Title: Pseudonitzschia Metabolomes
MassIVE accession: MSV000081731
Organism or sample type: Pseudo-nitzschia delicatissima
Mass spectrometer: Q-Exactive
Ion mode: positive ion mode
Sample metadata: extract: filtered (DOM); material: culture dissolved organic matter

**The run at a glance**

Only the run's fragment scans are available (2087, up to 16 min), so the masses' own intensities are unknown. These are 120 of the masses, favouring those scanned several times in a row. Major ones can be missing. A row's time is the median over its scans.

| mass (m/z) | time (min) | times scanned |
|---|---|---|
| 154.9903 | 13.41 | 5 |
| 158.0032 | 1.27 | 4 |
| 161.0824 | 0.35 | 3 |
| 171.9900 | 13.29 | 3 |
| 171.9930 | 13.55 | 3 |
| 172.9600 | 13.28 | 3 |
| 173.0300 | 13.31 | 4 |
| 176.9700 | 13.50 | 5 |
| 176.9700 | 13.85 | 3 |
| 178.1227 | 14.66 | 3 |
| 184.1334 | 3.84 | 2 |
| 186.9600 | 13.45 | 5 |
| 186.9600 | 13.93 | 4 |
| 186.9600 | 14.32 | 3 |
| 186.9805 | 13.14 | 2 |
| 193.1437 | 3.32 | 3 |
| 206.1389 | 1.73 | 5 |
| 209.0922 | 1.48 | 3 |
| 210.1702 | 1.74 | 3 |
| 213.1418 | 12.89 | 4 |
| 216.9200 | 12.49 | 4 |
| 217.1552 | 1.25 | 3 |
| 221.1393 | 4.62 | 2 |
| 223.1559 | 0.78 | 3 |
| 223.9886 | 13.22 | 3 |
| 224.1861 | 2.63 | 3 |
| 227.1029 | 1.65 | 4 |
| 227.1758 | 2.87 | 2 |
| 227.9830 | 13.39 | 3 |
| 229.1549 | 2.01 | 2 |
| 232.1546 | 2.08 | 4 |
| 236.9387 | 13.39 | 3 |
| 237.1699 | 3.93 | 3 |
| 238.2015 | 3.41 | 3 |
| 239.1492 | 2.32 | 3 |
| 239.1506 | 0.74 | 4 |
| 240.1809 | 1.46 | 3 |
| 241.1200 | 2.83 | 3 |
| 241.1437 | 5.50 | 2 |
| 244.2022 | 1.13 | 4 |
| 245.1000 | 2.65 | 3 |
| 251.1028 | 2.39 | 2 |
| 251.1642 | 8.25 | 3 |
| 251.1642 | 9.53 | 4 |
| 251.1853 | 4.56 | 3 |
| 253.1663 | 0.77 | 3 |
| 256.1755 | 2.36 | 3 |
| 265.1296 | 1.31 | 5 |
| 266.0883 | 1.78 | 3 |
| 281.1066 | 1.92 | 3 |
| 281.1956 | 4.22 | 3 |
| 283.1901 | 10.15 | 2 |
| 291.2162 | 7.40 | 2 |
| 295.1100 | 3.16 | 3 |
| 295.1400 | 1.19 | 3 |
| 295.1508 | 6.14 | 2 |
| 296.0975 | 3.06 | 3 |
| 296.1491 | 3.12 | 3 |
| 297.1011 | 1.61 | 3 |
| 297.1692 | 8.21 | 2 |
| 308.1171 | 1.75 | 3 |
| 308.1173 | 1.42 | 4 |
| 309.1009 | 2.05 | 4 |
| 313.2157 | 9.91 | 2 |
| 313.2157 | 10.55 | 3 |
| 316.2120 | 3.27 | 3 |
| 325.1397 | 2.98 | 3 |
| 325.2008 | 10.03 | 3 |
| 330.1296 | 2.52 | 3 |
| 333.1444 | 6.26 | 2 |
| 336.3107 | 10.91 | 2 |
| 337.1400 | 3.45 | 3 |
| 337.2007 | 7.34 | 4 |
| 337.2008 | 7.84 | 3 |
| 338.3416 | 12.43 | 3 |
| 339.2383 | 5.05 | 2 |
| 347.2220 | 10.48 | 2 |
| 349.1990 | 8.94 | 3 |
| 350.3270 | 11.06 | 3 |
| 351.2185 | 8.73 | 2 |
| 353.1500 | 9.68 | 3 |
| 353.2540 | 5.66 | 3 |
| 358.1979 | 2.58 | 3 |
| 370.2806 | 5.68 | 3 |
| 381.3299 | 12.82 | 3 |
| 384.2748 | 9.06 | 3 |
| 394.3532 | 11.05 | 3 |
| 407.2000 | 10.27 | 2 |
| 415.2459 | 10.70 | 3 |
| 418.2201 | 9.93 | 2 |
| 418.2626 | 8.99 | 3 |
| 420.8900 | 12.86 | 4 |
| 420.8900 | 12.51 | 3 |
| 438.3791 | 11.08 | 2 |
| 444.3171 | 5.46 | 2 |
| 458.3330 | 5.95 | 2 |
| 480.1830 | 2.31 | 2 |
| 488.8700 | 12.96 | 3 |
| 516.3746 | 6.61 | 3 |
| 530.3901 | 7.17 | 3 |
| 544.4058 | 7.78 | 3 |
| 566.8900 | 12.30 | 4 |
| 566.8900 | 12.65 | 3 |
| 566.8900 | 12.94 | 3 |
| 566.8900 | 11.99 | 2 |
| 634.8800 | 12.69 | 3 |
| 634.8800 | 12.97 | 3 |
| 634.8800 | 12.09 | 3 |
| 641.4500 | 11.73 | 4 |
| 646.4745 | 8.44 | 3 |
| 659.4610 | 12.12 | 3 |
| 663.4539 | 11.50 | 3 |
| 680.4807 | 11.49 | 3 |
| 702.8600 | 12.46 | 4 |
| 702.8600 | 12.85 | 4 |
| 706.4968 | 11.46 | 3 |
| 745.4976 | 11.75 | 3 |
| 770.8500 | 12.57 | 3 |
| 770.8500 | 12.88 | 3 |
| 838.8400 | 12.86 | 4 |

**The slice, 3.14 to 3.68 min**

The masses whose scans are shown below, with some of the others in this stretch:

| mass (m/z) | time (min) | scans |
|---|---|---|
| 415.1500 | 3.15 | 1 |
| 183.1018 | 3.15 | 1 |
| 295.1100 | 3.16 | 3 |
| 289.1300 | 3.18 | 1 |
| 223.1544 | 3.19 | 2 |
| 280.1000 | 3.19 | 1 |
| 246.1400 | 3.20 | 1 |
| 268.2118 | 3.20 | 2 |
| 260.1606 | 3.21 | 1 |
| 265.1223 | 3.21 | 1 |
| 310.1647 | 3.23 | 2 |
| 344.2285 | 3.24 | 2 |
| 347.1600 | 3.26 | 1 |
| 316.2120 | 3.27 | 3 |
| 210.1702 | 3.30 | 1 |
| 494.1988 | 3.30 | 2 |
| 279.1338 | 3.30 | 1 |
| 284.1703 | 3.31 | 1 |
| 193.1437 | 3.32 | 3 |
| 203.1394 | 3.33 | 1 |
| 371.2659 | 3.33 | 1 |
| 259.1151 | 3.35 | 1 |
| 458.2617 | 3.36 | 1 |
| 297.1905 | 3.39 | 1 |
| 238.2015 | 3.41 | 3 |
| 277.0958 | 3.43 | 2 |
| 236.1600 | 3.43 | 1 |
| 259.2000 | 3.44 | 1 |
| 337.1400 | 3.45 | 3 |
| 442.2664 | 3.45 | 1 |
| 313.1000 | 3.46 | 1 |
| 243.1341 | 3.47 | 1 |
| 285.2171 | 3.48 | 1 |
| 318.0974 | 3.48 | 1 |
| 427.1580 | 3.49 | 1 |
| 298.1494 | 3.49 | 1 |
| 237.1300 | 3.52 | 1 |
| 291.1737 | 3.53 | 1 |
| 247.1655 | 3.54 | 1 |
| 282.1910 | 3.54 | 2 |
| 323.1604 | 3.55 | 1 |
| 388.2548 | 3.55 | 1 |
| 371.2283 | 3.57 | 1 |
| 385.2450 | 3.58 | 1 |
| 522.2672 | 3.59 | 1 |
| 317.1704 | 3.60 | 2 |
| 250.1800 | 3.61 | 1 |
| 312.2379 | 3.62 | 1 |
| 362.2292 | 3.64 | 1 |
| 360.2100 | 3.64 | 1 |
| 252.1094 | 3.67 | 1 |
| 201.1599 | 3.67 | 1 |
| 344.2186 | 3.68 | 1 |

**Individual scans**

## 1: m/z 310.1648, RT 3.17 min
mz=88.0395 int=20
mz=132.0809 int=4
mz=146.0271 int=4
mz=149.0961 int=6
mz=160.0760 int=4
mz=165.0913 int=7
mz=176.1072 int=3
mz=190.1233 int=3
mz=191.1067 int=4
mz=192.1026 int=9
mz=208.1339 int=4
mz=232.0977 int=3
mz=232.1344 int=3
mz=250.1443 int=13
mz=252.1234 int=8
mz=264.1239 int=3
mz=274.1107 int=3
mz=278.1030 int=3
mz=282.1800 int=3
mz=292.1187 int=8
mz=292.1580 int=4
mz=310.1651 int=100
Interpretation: Ion formula C16H24NO5+; adduct and structure open. Estimated probability 1.00.
Assigned peaks: 310.1651: C16H24NO5+ (precursor); 264.1239: C14H18NO4+ (loss of C2H6O); 252.1234: C13H18NO4+ (loss of C3H6O); 250.1443: C14H20NO3+ (loss of C2H4O2); 232.1344: C14H18NO2+ (loss of C2H6O3); 232.0977: C13H14NO3+; 208.1339: C12H18NO2+; 192.1026: C11H14NO2+; 191.1067: C12H15O2+; 190.1233: C12H16NO+; 176.1072: C11H14NO+; 165.0913: C10H13O2+; 160.0760: C10H10NO+; 149.0961: C10H13O+; 132.0809: C9H10N+; 88.0395: C3H6NO2+

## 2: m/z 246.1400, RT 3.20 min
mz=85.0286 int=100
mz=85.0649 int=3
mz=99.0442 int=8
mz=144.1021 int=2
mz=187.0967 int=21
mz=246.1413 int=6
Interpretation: No confident match or formula.

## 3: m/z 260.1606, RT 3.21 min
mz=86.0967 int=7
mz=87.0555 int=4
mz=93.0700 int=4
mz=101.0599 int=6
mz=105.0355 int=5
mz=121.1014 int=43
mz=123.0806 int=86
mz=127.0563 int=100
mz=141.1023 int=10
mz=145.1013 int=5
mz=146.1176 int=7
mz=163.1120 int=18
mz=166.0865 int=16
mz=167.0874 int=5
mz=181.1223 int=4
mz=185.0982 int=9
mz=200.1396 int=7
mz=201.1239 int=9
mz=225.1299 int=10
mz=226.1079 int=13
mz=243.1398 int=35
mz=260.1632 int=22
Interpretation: By mass alone: 163.1120 C11H15O+, 146.1176 C7H16NO2+, 141.1023 C7H13N2O+, 123.0806 C8H11O+, 121.1014 C9H13+, 101.0599 C5H9O2+, 86.0967 C5H12N+.

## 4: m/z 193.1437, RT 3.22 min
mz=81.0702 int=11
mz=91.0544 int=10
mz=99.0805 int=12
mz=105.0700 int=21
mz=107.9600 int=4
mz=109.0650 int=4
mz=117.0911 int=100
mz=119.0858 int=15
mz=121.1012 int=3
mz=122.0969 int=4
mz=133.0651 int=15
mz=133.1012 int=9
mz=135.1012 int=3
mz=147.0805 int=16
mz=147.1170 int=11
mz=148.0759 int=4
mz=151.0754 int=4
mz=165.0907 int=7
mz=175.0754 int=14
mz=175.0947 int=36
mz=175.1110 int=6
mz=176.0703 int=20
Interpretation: C9H21O4+; most likely C9H20O4 as [M+H]+. No structure assigned. Estimated probability 0.95.
Assigned peaks: 117.0911: C6H13O2+ (loss of C3H8O2); 105.0700: C8H9+; 99.0805: C6H11O+; 91.0544: C7H7+; 81.0702: C6H9+

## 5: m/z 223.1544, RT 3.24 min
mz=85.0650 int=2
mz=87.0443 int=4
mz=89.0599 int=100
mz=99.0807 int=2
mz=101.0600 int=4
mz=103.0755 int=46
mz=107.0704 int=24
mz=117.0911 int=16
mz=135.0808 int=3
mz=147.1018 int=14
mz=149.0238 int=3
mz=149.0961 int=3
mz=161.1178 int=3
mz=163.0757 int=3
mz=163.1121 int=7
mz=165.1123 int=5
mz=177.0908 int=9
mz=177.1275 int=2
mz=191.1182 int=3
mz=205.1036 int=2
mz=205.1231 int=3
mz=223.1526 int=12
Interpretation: C10H23O5+; most likely C10H22O5 as [M+H]+. No structure assigned. Estimated probability 0.98. Likely class: Organooxygen compounds.
Structure candidates for C10H22O5 [M+H]+, most likely first: CC(O)COC(C)COCCOCCO (in silico) (0.16); 2-[2-[2-(2-hydroxyethoxy)ethoxy]propoxy]propan-1-ol, CC(CO)OCC(C)OCCOCCO (0.08); CC(CO)OC(C)COCCOCCO (in silico) (0.03); not listed (0.73)
Assigned peaks: 223.1526: C10H23O5+ (precursor); 165.1123: C7H17O4+ (loss of C3H6O); 147.1018: C7H15O3+ (loss of C3H8O2); 117.0911: C6H13O2+; 107.0704: C4H11O3+; 103.0755: C5H11O2+; 101.0600: C5H9O2+; 89.0599: C4H9O2+; 87.0443: C4H7O2+

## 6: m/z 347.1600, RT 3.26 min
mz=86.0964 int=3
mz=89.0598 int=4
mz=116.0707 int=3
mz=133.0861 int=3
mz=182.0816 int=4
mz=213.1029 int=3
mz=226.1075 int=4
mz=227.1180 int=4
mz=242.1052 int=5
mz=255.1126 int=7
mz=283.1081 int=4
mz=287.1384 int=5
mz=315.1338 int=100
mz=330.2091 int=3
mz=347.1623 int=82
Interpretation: [M+H]+ of C18H22N2O5; a weak lead is COc1cc(-c2nc3c(n2O)C(=O)CC(C)(C)C3)cc(OC)c1OC or something close to it. Estimated probability 0.50.
Assigned peaks: 347.1623: C18H23N2O5+ (precursor); 315.1338: C17H19N2O4+ (loss of CH4O); 287.1384: C16H19N2O3+ (loss of C2H4O2); 255.1126: C15H15N2O2+ (loss of C3H8O3); 182.0816: C9H12NO3+

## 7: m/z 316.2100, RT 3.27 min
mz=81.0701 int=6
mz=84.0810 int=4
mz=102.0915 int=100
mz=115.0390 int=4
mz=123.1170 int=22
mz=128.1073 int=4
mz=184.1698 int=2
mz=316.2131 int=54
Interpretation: C16H30NO5+; most likely C16H29NO5 as [M+H]+. No structure assigned. Estimated probability 0.91. Likely class: Fatty Acyls.
Structure candidates for C16H29NO5 [M+H]+, most likely first: COC(=O)CCC(=O)OCCN1C(C)(C)CC(O)CC1(C)C (0.11); CC1(C)CC(OC(=O)CCCC(=O)O)CC(C)(C)N1CCO (in silico) (0.03); COC(=O)CCC(=O)OC1CC(C)(C)N(CCO)C(C)(C)C1 (in silico) (0.03); not listed (0.83)
Assigned peaks: 316.2131: C16H30NO5+ (precursor); 123.1170: C9H15+; 115.0390: C5H7O3+; 102.0915: C5H12NO+; 84.0810: C5H10N+; 81.0701: C6H9+

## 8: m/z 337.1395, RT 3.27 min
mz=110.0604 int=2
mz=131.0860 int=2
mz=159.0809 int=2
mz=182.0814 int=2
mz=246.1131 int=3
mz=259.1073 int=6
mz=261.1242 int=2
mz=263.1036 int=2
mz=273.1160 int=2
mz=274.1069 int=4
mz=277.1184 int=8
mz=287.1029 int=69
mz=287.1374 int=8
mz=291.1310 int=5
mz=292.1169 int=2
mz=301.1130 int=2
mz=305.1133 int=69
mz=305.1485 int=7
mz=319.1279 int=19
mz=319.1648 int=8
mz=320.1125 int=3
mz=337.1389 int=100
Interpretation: Ion formula C16H21N2O6+; adduct and structure open. Estimated probability 0.98.
Assigned peaks: 337.1389: C16H21N2O6+ (precursor); 320.1125: C16H18NO6+ (loss of NH3); 319.1279: C16H19N2O5+ (loss of H2O); 305.1133: C15H17N2O5+ (loss of CH4O); 287.1029: C15H15N2O4+; 277.1184: C14H17N2O4+ (loss of C2H4O2); 274.1069: C15H16NO4+ (loss of CH5NO2); 259.1073: C14H15N2O3+ (loss of C2H6O3); 246.1131: C14H16NO3+ (loss of C2H5NO3)

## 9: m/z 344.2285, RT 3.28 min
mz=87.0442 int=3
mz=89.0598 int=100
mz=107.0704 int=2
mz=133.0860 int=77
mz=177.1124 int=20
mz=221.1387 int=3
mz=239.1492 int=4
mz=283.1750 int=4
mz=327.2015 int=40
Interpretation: [M+NH4]+ of C14H30O8: heptaethylene glycol, OCCOCCOCCOCCOCCOCCOCCO. Estimated probability 0.96. Likely class: Organooxygen compounds.
Structure candidates for C14H30O8 [M+NH4]+, most likely first: heptaethylene glycol, OCCOCCOCCOCCOCCOCCOCCO (0.96); not listed (0.04)
Assigned peaks: 327.2015: C14H31O8+ (loss of NH3); 177.1124: C8H17O4+ (*CCOCCOCCOCCO); 133.0860: C6H13O3+ (*CCOCCOCCO); 89.0598: C4H9O2+ (*CCOCCO)

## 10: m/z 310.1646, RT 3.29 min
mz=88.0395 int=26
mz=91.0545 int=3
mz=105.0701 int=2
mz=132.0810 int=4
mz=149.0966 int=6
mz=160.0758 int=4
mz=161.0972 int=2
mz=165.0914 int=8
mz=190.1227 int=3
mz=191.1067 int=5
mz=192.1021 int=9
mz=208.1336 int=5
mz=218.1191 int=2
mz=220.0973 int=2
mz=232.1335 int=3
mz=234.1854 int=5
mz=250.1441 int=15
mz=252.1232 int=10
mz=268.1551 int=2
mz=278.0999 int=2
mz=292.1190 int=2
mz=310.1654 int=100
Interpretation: Ion formula C16H24NO5+; adduct and structure open. Estimated probability 1.00.
Assigned peaks: 310.1654: C16H24NO5+ (precursor); 268.1551: C14H22NO4+ (loss of C2H2O); 252.1232: C13H18NO4+ (loss of C3H6O); 250.1441: C14H20NO3+ (loss of C2H4O2); 232.1335: C14H18NO2+ (loss of C2H6O3); 220.0973: C12H14NO3+ (loss of C4H10O2); 208.1336: C12H18NO2+; 192.1021: C11H14NO2+; 191.1067: C12H15O2+; 190.1227: C12H16NO+; 165.0914: C10H13O2+; 161.0972: C11H13O+; 160.0758: C10H10NO+; 149.0966: C10H13O+; 132.0810: C9H10N+; 105.0701: C8H9+; 91.0545: C7H7+; 88.0395: C3H6NO2+

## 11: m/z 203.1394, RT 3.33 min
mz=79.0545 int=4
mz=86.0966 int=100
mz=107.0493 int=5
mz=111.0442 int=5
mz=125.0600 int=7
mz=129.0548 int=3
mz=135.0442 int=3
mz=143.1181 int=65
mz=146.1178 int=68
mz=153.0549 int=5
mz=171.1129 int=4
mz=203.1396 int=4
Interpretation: Ion formula C9H19N2O3+; adduct and structure open. Estimated probability 1.00. Likely class: Carboxylic acids and derivatives.
Assigned peaks: 203.1396: C9H19N2O3+ (precursor); 146.1178: C7H16NO2+ (loss of C2H3NO); 143.1181: C7H15N2O+ (loss of C2H4O2); 125.0600: C7H9O2+; 111.0442: C6H7O2+; 107.0493: C7H7O+; 86.0966: C5H12N+; 79.0545: C6H7+

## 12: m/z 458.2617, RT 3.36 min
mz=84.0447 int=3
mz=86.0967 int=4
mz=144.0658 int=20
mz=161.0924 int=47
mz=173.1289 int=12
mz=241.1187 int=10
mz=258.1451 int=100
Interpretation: C20H36N5O7+; most likely C20H35N5O7 as [M+H]+. No structure assigned. Estimated probability 0.99. Likely class: Carboxylic acids and derivatives.
Assigned peaks: 258.1451: C11H20N3O4+; 241.1187: C11H17N2O4+; 173.1289: C8H17N2O2+; 161.0924: C6H13N2O3+; 144.0658: C6H10NO3+

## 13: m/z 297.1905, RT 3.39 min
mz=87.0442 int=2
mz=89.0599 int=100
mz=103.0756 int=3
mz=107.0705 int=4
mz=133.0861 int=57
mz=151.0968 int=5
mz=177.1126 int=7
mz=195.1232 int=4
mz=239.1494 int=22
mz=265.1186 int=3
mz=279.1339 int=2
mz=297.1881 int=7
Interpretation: C13H29O7+; most likely C13H28O7 as [M+H]+. No structure assigned. Estimated probability 0.98. Likely class: Organooxygen compounds.
Assigned peaks: 297.1881: C13H29O7+ (precursor); 239.1494: C10H23O6+ (loss of C3H6O); 195.1232: C8H19O5+; 177.1126: C8H17O4+; 151.0968: C6H15O4+; 133.0861: C6H13O3+; 89.0599: C4H9O2+

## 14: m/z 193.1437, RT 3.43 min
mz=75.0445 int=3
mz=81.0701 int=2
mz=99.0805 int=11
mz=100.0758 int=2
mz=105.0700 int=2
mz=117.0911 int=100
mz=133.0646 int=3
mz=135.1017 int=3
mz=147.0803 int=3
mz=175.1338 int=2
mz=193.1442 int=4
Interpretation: Ion formula C9H21O4+; adduct and structure open. Estimated probability 1.00. Likely class: Organooxygen compounds.
Assigned peaks: 193.1442: C9H21O4+ (precursor); 117.0911: C6H13O2+ (loss of C3H8O2); 99.0805: C6H11O+

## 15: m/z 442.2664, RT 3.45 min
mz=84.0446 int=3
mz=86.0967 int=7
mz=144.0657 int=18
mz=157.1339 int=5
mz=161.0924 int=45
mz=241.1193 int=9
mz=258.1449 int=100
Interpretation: C20H36N5O6+; most likely C20H35N5O6 as [M+H]+. No structure assigned. Estimated probability 0.98.
Assigned peaks: 258.1449: C11H20N3O4+; 241.1193: C11H17N2O4+; 161.0924: C6H13N2O3+; 157.1339: C8H17N2O+; 144.0657: C6H10NO3+; 86.0967: C5H12N+

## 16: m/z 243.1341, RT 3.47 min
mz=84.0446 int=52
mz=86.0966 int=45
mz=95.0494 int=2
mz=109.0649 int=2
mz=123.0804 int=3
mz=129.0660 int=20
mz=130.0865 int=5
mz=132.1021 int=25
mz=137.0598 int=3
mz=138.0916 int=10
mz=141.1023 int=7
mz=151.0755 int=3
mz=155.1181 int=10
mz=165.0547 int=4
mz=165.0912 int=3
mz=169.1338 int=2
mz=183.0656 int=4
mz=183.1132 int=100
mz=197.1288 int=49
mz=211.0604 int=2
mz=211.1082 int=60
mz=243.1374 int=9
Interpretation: Ion formula C11H19N2O4+; adduct and structure open. Estimated probability 1.00. Likely class: Carboxylic acids and derivatives.
Assigned peaks: 211.1082: C10H15N2O3+ (loss of CH4O); 197.1288: C10H17N2O2+ (loss of CH2O2); 183.1132: C9H15N2O2+ (loss of C2H4O2); 183.0656: C9H11O4+ (loss of C2H8N2); 155.1181: C8H15N2O+ (loss of C3H4O3); 141.1023: C7H13N2O+; 138.0916: C8H12NO+; 132.1021: C6H14NO2+; 130.0865: C6H12NO2+; 129.0660: C5H9N2O2+; 86.0966: C5H12N+; 84.0446: C4H6NO+

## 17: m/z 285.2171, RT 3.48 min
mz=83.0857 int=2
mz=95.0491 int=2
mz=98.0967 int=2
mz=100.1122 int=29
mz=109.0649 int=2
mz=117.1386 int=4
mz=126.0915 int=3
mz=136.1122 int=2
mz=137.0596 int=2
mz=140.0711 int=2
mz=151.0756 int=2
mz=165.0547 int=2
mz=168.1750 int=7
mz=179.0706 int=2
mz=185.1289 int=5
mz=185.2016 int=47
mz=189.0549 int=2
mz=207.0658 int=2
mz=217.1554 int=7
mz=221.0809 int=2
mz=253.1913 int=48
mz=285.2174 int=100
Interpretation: Ion formula probably C15H29N2O3+. Estimated probability 0.60.
Assigned peaks: 285.2174: C15H29N2O3+ (precursor); 253.1913: C14H25N2O2+ (loss of CH4O); 217.1554: C10H21N2O3+ (loss of C5H8); 185.2016: C11H25N2+; 185.1289: C9H17N2O2+; 168.1750: C11H22N+; 151.0756: C9H11O2+; 140.0711: C7H10NO2+; 126.0915: C7H12NO+; 117.1386: C6H17N2+; 100.1122: C6H14N+; 98.0967: C6H12N+; 83.0857: C6H11+

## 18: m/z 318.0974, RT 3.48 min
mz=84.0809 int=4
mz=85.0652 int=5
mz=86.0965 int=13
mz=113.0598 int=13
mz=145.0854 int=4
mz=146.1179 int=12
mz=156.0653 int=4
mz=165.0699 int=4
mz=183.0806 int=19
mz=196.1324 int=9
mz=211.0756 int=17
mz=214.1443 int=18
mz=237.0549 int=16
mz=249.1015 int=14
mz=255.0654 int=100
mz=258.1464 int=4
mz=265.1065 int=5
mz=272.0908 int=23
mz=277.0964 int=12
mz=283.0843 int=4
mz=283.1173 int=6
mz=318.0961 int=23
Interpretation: Ion formula C16H16NO6+; adduct and structure open. Estimated probability 0.92.
Assigned peaks: 318.0961: C16H16NO6+ (precursor); 255.0654: C15H11O4+ (loss of CH5NO2); 237.0549: C15H9O3+; 211.0756: C14H11O2+; 183.0806: C13H11O+; 165.0699: C13H9+; 156.0653: C7H10NO3+; 113.0598: C6H9O2+; 85.0652: C5H9O+; 84.0809: C5H10N+

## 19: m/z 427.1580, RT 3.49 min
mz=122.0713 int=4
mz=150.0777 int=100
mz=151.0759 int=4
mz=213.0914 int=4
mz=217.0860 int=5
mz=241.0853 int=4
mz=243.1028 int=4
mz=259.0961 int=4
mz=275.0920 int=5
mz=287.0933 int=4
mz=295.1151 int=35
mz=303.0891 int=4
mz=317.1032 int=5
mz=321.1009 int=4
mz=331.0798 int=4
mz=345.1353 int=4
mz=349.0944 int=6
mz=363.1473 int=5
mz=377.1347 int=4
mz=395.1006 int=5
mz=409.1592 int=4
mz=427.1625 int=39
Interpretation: C16H23N6O8+; most likely C16H22N6O8 as [M+H]+. No structure assigned. Estimated probability 0.87. Likely class: Purine nucleosides. A better scan would help confirm this.
Structure candidates for C16H22N6O8 [M+H]+, most likely first: COC(=O)C(NC(=O)Nc1ncnc2c1ncn2C1OC(CO)C(O)C1O)C(C)O (in silico) (0.12); CCC(O)C(NC(=O)Nc1ncnc2c1ncn2C1OC(CO)C(O)C1O)C(=O)O (0.05); CC(O)C(C(=O)O)N(C)C(=O)Nc1ncnc2c1ncn2C1OC(CO)C(O)C1O (in silico) (0.03); not listed (0.80)
Assigned peaks: 427.1625: C16H23N6O8+ (precursor); 295.1151: C11H15N6O4+; 151.0759: C9H11O2+; 150.0777: C6H8N5+

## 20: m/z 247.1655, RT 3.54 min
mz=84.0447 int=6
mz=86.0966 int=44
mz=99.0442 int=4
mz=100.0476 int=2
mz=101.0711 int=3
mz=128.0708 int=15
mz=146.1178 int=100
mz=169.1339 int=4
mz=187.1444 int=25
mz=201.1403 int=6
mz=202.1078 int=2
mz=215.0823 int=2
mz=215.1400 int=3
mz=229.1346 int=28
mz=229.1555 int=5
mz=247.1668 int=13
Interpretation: Ion formula C11H23N2O4+; adduct and structure open. Estimated probability 1.00. Likely class: Carboxylic acids and derivatives.
Assigned peaks: 247.1668: C11H23N2O4+ (precursor); 229.1555: C11H21N2O3+ (loss of H2O); 187.1444: C9H19N2O2+ (loss of C2H4O2); 146.1178: C7H16NO2+; 128.0708: C6H10NO2+; 86.0966: C5H12N+; 84.0447: C4H6NO+

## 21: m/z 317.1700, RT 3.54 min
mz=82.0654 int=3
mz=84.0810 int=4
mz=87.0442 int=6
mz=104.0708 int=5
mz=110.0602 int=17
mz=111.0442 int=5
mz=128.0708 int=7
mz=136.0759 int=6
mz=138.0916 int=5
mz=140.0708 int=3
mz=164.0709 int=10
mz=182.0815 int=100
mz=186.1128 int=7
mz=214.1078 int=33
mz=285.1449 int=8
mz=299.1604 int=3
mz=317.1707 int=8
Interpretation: C14H25N2O6+; most likely C14H24N2O6 as [M+H]+. No structure assigned. Estimated probability 0.95.
Structure candidates for C14H24N2O6 [M+H]+, most likely first: 4-{5-[(3-carboxypropyl)carbamoyl]pentanamido}butanoic acid, O=C(O)CCCNC(=O)CCCCC(=O)NCCCC(=O)O (0.19); COC(=O)CCNC(=O)CCCCC(=O)NCCC(=O)OC (in silico) (0.15); not listed (0.66)
Assigned peaks: 317.1707: C14H25N2O6+ (precursor); 285.1449: C13H21N2O5+ (loss of CH4O); 214.1078: C10H16NO4+; 186.1128: C9H16NO3+; 182.0815: C9H12NO3+; 164.0709: C9H10NO2+; 138.0916: C8H12NO+; 136.0759: C8H10NO+; 128.0708: C6H10NO2+; 111.0442: C6H7O2+; 110.0602: C6H8NO+; 104.0708: C4H10NO2+; 87.0442: C4H7O2+; 84.0810: C5H10N+

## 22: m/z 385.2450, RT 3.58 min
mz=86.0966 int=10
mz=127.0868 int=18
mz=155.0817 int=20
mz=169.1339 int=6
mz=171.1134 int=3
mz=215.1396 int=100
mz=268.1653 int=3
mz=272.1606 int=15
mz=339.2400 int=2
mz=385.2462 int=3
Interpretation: C18H33N4O5+; most likely C18H32N4O5 as [M+H]+. No structure assigned. Estimated probability 1.00.
Structure candidates for C18H32N4O5 [M+H]+, most likely first: CCC(C)C(N)C(=O)NCC(=O)N1CCCC1C(=O)NC(C(=O)O)C(C)C (in silico) (0.11); CC(C)CC(N)C(=O)NCC(=O)N1CCCC1C(=O)NC(C(=O)O)C(C)C (in silico) (0.11); not listed (0.78)
Assigned peaks: 385.2462: C18H33N4O5+ (precursor); 272.1606: C12H22N3O4+; 215.1396: C10H19N2O3+; 169.1339: C9H17N2O+; 155.0817: C7H11N2O2+; 127.0868: C6H11N2O+; 86.0966: C5H12N+

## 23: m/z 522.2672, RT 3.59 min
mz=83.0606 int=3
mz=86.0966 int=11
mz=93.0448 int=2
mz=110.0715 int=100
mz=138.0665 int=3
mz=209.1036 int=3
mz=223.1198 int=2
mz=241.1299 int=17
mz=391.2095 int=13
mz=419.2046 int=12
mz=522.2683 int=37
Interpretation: By mass alone: 110.0715 C5H8N3+, 86.0966 C5H12N+.

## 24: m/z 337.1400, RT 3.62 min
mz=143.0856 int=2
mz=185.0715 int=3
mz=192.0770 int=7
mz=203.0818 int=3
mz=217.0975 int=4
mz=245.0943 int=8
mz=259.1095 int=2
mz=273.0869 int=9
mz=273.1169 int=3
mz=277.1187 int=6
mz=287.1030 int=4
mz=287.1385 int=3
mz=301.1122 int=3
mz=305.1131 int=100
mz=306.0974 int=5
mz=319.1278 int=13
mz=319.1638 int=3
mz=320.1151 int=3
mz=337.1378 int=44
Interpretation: Ion formula probably C16H21N2O6+. Estimated probability 0.81.
Assigned peaks: 337.1378: C16H21N2O6+ (precursor); 319.1278: C16H19N2O5+ (loss of H2O); 306.0974: C15H16NO6+ (loss of CH5N); 305.1131: C15H17N2O5+ (loss of CH4O); 277.1187: C14H17N2O4+ (loss of C2H4O2); 273.0869: C14H13N2O4+; 217.0975: C12H13N2O2+

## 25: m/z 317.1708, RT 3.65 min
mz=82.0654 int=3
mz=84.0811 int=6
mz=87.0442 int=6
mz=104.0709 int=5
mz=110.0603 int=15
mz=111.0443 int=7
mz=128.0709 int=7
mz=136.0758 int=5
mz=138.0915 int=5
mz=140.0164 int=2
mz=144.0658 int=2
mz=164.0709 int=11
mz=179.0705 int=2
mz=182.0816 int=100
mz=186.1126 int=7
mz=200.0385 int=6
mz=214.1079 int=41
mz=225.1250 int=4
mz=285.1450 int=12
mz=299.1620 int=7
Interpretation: Ion formula C14H25N2O6+; adduct and structure open. Estimated probability 0.99.
Assigned peaks: 285.1450: C13H21N2O5+ (loss of CH4O); 214.1079: C10H16NO4+; 186.1126: C9H16NO3+; 182.0816: C9H12NO3+; 164.0709: C9H10NO2+; 138.0915: C8H12NO+; 136.0758: C8H10NO+; 128.0709: C6H10NO2+; 111.0443: C6H7O2+; 110.0603: C6H8NO+; 104.0709: C4H10NO2+; 87.0442: C4H7O2+; 84.0811: C5H10N+

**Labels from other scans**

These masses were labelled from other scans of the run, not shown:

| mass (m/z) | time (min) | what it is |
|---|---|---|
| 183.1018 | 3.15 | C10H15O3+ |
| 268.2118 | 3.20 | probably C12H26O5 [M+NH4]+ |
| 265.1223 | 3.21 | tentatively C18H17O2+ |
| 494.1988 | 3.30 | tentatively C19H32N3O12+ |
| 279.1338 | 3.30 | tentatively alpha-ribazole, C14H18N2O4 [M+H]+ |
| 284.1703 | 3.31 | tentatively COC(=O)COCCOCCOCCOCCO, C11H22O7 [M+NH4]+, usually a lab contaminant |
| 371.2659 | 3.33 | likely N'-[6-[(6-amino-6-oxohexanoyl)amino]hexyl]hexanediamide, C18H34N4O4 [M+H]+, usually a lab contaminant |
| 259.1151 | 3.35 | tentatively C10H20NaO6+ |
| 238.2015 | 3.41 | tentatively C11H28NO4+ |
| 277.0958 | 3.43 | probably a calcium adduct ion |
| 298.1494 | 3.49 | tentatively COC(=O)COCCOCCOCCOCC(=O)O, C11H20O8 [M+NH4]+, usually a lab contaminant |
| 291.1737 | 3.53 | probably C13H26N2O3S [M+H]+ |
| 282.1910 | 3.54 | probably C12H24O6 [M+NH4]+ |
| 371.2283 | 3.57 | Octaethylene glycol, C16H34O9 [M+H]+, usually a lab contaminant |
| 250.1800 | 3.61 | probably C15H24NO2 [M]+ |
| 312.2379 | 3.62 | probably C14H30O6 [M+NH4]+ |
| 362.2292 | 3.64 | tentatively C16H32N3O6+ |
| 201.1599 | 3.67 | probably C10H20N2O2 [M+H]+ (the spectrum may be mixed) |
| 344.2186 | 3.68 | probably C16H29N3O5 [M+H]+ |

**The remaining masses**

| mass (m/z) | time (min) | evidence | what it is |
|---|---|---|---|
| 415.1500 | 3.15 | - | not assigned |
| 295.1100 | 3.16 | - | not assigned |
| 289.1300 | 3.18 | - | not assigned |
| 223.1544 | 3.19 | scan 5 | probably C10H22O5 [M+H]+ |
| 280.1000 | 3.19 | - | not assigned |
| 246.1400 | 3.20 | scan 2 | not assigned |
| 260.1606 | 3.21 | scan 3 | not assigned |
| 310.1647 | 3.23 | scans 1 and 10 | C16H24NO5+ |
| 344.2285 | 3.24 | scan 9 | heptaethylene glycol, C14H30O8 [M+NH4]+, usually a lab contaminant |
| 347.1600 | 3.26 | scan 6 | tentatively COc1cc(-c2nc3c(n2O)C(=O)CC(C)(C)C3)cc(OC)c1OC or an isomer, C18H22N2O5 [M+H]+ |
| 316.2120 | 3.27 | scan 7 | probably C16H29NO5 [M+H]+ |
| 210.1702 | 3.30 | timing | probably [M+NH4]+ of the molecule that gives 193.1437 (C9H20O4) |
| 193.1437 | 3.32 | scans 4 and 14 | probably C9H20O4 [M+H]+ |
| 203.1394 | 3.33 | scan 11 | C9H19N2O3+ |
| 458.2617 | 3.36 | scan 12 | probably C20H35N5O7 [M+H]+ |
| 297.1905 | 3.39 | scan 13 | probably C13H28O7 [M+H]+ |
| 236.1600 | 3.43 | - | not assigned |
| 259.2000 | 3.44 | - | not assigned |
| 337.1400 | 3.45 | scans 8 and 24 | C16H21N2O6+ |
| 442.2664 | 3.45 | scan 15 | probably C20H35N5O6 [M+H]+ |
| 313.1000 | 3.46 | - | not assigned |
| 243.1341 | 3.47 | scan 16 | C11H19N2O4+ |
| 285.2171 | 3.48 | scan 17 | tentatively C15H29N2O3+ |
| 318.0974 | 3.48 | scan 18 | C16H16NO6+ |
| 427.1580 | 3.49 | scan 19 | probably C16H22N6O8 [M+H]+ |
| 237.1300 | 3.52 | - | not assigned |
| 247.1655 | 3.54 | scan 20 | C11H23N2O4+ |
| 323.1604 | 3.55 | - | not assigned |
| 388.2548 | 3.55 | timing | probably [M+NH4]+ of the molecule that gives 371.2283 (Octaethylene glycol), usually a lab contaminant |
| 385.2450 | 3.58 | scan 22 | probably C18H32N4O5 [M+H]+ |
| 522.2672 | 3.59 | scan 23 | not assigned |
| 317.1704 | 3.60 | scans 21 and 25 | probably C14H24N2O6 [M+H]+ |
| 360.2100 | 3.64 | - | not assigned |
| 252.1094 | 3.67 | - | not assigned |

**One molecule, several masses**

- At 3.32 min, 2 masses probably come from one molecule, C9H20O4: 193.1437 [M+H]+ and 210.1702 [M+NH4]+.
- At 3.57 min, 2 masses probably come from one molecule, Octaethylene glycol (C16H34O9), usually a lab contaminant: 371.2283 [M+H]+ and 388.2548 [M+NH4]+.